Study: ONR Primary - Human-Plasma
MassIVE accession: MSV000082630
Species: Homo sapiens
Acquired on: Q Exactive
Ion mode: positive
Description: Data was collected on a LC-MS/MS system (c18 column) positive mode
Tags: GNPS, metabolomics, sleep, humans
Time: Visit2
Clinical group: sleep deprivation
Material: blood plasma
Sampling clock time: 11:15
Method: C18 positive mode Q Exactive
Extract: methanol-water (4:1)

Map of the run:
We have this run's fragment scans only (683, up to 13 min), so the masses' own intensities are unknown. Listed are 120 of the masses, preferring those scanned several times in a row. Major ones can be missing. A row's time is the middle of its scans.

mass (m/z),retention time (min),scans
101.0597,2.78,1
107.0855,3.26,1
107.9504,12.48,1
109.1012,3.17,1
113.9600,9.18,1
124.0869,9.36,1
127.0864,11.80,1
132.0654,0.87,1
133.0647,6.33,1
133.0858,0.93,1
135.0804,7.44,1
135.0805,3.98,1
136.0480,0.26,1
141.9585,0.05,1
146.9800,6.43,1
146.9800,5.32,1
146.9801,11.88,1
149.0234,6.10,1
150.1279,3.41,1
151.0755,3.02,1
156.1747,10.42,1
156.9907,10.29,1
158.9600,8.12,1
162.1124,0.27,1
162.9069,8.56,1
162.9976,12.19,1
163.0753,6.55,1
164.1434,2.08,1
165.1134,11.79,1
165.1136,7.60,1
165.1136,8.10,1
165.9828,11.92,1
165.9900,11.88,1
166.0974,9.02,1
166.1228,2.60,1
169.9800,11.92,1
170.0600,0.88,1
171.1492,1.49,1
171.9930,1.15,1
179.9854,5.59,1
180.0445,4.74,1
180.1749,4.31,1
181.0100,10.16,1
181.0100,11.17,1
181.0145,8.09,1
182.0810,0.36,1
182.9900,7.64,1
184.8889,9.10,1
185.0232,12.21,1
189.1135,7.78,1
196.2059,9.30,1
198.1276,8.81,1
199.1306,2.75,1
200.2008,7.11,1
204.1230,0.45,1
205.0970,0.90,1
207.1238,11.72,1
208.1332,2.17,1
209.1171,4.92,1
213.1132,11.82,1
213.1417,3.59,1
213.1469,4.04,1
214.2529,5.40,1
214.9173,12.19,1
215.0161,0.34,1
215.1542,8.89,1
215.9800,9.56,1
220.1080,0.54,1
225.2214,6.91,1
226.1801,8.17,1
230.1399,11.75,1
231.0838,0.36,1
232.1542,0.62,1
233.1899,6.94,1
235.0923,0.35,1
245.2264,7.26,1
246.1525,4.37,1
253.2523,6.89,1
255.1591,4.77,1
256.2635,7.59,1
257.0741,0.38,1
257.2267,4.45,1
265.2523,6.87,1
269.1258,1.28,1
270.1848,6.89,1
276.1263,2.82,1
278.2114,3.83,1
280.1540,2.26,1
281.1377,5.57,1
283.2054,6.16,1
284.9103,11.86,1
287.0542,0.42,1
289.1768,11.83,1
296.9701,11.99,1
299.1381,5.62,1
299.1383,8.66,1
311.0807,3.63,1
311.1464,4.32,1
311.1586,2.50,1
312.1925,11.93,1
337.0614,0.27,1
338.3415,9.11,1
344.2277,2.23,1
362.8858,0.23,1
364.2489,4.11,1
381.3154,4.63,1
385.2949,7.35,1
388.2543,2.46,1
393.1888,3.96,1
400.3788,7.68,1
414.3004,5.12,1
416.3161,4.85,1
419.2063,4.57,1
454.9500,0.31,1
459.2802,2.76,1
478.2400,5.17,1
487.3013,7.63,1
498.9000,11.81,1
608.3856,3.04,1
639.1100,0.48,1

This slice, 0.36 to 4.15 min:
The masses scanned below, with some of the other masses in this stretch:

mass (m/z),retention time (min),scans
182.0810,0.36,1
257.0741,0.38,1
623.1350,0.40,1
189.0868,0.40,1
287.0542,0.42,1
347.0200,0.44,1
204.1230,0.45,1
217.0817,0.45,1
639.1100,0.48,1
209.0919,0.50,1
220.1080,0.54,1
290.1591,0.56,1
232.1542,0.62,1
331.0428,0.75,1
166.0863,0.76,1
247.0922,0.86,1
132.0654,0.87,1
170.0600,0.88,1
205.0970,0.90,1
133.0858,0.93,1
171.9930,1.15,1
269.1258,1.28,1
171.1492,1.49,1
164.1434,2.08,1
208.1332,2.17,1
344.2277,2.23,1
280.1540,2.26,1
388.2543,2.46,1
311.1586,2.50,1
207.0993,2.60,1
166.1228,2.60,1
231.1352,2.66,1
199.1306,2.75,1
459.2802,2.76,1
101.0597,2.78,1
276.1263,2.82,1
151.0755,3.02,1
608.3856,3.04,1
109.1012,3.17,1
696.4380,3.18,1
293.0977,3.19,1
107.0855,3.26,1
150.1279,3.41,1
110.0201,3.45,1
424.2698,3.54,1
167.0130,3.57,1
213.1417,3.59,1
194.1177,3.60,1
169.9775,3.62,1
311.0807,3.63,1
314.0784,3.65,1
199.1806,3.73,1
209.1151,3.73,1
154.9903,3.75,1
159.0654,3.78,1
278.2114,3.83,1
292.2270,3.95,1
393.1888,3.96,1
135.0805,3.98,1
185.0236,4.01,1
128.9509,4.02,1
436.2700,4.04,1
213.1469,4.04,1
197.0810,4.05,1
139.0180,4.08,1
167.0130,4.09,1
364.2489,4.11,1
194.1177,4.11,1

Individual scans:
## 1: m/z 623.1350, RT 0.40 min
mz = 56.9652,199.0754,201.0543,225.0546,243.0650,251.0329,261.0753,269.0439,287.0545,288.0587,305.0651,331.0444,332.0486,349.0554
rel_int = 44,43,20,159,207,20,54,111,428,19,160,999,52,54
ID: Formula candidates: C26H27N2O16+, score 0.43.

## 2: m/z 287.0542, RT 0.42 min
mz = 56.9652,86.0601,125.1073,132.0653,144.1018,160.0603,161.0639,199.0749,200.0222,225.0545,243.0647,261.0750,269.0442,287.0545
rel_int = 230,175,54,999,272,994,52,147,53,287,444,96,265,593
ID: Losses from the precursor: H2O to 269.0442, CO2 to 243.0647. Low-mass fragments fit 160.0603 C6H10NO4+, 132.0653 C5H10NO3+, 86.0601 C4H8NO+. Formula candidates: C7H15N2O8S+, score 0.22; C10H12ClN4O4+, score 0.09.

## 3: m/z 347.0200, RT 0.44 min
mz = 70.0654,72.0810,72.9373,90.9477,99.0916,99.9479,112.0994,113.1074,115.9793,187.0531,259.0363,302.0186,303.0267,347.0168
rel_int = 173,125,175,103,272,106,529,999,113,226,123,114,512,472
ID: Probably not a sample metabolite as such: iron adduct ion, FeC13H13N3O5+. (p = 0.75)

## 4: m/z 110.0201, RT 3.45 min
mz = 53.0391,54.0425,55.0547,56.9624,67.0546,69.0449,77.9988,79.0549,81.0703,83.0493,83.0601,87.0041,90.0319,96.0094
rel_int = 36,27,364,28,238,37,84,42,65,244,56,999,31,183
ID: Likely inorganic or metal-containing ion. This scan alone may not settle the call. (p = 0.90)

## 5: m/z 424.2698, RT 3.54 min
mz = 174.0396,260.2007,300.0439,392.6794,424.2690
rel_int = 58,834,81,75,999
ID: Best ion formula, uncertain: C23H38NO6+. This scan alone may not settle the call. (p = 0.89).
Peak assignments: 424.2690: C23H38NO6+ precursor; 260.2007: C17H26NO+; 174.0396: C6H8NO5+

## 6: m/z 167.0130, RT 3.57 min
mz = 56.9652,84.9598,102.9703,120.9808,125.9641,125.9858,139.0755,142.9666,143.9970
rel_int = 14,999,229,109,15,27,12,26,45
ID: Likely inorganic or metal-containing ion. (p = 0.80)

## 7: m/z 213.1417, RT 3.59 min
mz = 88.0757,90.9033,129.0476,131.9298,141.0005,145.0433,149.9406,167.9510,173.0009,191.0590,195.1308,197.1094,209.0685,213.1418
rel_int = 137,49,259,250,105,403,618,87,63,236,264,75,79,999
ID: Losses from the precursor: H2O to 195.1308.

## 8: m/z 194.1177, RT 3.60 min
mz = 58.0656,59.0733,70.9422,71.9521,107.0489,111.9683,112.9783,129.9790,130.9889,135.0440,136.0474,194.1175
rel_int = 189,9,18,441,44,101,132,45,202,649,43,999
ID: Ion C11H16NO2+, likely [M]+ of C11H16NO2; structure open.

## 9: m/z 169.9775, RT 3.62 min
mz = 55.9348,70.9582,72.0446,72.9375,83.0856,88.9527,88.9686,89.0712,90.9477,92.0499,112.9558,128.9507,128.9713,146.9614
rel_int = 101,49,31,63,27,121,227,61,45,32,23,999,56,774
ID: Likely inorganic or metal-containing ion. (p = 0.80)

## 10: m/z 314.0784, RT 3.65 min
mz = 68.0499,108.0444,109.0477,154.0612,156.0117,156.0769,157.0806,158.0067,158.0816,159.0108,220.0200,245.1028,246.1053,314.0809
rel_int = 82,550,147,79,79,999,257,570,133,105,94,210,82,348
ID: Low-mass fragments fit 156.0769 C6H10N3O2+, 108.0444 C6H6NO+.

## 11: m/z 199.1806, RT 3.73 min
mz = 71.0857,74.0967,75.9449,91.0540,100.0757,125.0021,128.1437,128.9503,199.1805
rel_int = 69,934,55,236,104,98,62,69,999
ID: Ion C11H23N2O+, likely [M+H]+ of C11H22N2O; structure open. (p = 0.89). Class: Organic carbonic acids and derivatives.
Peak assignments: 199.1805: C11H23N2O+ precursor; 128.1437: C8H18N+ (loss of C3H5NO); 100.0757: C5H10NO+ (loss of C6H13N); 91.0540: C7H7+; 74.0967: C4H12N+; 71.0857: C5H11+
Possible structures for C11H22N2O [M+H]+ (probability): 3-cyclohexyl-1,1-diethylurea, CCN(CC)C(=O)NC1CCCCC1 20%; other 80%

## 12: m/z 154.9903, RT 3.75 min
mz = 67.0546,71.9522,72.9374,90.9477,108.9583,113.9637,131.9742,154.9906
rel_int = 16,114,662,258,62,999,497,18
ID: Likely inorganic or metal-containing ion. (p = 0.80)

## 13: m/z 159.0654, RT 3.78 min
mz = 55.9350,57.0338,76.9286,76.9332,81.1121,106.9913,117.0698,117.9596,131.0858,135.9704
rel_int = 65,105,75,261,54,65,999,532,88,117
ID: Likely inorganic or metal-containing ion. This scan alone may not settle the call. (p = 0.78)

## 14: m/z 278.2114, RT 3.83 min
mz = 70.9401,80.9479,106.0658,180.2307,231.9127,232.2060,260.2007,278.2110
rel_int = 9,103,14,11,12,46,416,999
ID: Ion C17H28NO2+, likely [M+H]+ of C17H27NO2; structure open. (p = 0.84).
Peak assignments: 278.2110: C17H28NO2+ precursor; 260.2007: C17H26NO+ (loss of H2O); 232.2060: C16H26N+ (loss of CH2O2)

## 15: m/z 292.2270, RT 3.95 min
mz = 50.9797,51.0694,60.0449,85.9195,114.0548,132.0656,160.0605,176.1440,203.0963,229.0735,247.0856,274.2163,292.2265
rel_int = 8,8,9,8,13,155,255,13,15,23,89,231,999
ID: Best ion formula, uncertain: C18H30NO2+.

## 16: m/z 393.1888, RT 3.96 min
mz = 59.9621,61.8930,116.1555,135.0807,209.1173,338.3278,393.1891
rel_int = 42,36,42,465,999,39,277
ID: Low-mass fragments fit 135.0807 C9H11O+. Formula candidates: C19H30NaO7+, score 0.09.

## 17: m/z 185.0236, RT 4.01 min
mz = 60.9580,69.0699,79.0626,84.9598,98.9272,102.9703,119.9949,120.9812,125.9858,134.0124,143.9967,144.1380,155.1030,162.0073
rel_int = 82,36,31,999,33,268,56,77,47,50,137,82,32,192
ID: Probably not a sample metabolite as such: calcium adduct ion, CaC5H9N2O3+. (p = 0.93)

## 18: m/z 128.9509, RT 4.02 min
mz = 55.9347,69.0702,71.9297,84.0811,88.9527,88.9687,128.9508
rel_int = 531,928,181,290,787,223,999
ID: Likely inorganic or metal-containing ion. This scan alone may not settle the call. (p = 0.78)

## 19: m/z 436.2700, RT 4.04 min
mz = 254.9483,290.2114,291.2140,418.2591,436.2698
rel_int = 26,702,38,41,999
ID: Ion C24H38NO6+, likely [M+H]+ of C24H37NO6; structure open. (p = 0.76).
Peak assignments: 436.2698: C24H38NO6+ precursor; 418.2591: C24H36NO5+ (loss of H2O); 290.2114: C18H28NO2+

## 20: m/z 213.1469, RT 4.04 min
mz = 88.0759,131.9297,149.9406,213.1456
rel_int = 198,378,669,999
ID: Likely inorganic or metal-containing ion. (p = 0.80)

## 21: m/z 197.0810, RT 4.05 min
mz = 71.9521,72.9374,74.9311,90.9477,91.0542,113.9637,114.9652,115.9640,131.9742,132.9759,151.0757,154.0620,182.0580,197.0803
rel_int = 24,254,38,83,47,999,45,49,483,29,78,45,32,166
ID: Ion C10H13O4+, likely [M+H]+ of C10H12O4; structure open. Much of the strong signal is not assigned to this ion.

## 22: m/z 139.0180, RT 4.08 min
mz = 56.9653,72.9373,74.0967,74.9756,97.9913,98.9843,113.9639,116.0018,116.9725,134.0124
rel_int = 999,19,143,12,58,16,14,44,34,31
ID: Likely inorganic or metal-containing ion. (p = 0.80)

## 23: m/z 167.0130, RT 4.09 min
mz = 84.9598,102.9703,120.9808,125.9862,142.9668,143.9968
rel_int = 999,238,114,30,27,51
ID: Likely inorganic or metal-containing ion. (p = 0.80)

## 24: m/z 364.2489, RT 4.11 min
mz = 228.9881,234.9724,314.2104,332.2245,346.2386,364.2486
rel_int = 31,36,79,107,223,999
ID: Ion C21H34NO4+, likely [M+H]+ of C21H33NO4; structure open.

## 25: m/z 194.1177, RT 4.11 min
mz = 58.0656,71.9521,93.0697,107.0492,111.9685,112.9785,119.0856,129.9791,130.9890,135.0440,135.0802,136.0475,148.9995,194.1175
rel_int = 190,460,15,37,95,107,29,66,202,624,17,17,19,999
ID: Ion C11H16NO2+, likely [M]+ of C11H16NO2; structure open.

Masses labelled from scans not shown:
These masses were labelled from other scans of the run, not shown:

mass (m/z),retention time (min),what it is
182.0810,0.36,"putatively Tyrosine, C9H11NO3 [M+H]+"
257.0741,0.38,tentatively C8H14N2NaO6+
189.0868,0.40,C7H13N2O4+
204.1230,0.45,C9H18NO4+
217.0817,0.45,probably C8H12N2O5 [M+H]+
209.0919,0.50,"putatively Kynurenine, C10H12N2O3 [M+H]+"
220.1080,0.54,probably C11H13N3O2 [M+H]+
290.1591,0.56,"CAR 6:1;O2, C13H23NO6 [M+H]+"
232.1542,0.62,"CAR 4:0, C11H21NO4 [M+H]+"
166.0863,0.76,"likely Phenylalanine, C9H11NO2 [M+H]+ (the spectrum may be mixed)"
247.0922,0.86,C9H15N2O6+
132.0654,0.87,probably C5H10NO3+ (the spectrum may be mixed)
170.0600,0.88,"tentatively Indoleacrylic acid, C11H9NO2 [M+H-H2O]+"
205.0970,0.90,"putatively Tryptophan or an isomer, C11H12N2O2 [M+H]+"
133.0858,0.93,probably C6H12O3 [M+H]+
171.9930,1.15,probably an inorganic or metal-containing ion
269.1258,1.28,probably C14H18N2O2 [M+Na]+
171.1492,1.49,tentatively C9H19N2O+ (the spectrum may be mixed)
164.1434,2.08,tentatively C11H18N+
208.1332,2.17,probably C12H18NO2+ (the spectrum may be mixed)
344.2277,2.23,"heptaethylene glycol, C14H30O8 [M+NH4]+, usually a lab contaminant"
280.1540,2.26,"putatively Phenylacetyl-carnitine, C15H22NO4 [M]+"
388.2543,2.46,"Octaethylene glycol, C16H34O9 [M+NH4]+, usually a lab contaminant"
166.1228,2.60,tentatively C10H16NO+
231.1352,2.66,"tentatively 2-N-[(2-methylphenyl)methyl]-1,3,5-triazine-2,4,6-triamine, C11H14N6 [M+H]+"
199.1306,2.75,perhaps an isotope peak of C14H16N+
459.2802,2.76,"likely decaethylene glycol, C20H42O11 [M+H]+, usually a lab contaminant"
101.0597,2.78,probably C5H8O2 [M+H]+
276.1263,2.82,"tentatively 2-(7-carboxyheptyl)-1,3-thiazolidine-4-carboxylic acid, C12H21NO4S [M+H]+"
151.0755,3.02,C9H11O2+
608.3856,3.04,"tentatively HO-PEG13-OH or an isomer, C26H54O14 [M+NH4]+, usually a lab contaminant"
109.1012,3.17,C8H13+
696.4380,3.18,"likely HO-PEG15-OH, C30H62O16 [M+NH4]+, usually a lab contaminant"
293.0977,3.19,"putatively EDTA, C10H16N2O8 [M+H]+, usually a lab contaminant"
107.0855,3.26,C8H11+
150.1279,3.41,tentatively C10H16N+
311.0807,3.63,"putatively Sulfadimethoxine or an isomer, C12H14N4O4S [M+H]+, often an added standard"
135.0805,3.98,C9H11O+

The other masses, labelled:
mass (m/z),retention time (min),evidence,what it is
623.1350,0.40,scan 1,unassigned
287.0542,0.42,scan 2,unassigned
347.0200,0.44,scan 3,probably an iron adduct ion
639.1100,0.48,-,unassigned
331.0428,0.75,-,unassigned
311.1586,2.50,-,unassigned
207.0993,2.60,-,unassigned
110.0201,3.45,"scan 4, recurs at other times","probably an inorganic or metal-containing ion (perhaps background, or a peak's tail)"
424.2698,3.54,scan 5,tentatively C23H38NO6+
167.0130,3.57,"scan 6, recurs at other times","probably an inorganic or metal-containing ion (perhaps background, or a peak's tail)"
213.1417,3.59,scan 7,unassigned
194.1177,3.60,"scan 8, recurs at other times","probably C11H16NO2 [M]+ (perhaps background, or a peak's tail)"
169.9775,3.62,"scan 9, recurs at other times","probably an inorganic or metal-containing ion (perhaps background, or a peak's tail)"
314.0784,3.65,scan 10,unassigned
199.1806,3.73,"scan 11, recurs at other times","probably C11H22N2O [M+H]+ (perhaps background, or a peak's tail)"
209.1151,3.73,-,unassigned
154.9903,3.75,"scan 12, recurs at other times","probably an inorganic or metal-containing ion (perhaps background, or a peak's tail)"
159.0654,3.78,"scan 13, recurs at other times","probably an inorganic or metal-containing ion (perhaps background, or a peak's tail)"
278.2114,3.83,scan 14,probably C17H27NO2 [M+H]+
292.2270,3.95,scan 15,tentatively C18H30NO2+
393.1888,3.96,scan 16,unassigned
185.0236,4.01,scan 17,probably a calcium adduct ion
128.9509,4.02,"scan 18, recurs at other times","probably an inorganic or metal-containing ion (perhaps background, or a peak's tail)"
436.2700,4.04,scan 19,probably C24H37NO6 [M+H]+
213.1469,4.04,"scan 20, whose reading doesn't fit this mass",unassigned
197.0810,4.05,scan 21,probably C10H12O4 [M+H]+ (the spectrum may be mixed)
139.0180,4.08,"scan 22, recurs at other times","probably an inorganic or metal-containing ion (perhaps background, or a peak's tail)"
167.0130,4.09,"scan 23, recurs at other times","probably an inorganic or metal-containing ion (perhaps background, or a peak's tail)"
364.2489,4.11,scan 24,probably C21H33NO4 [M+H]+
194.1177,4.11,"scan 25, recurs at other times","probably C11H16NO2 [M]+ (perhaps background, or a peak's tail)"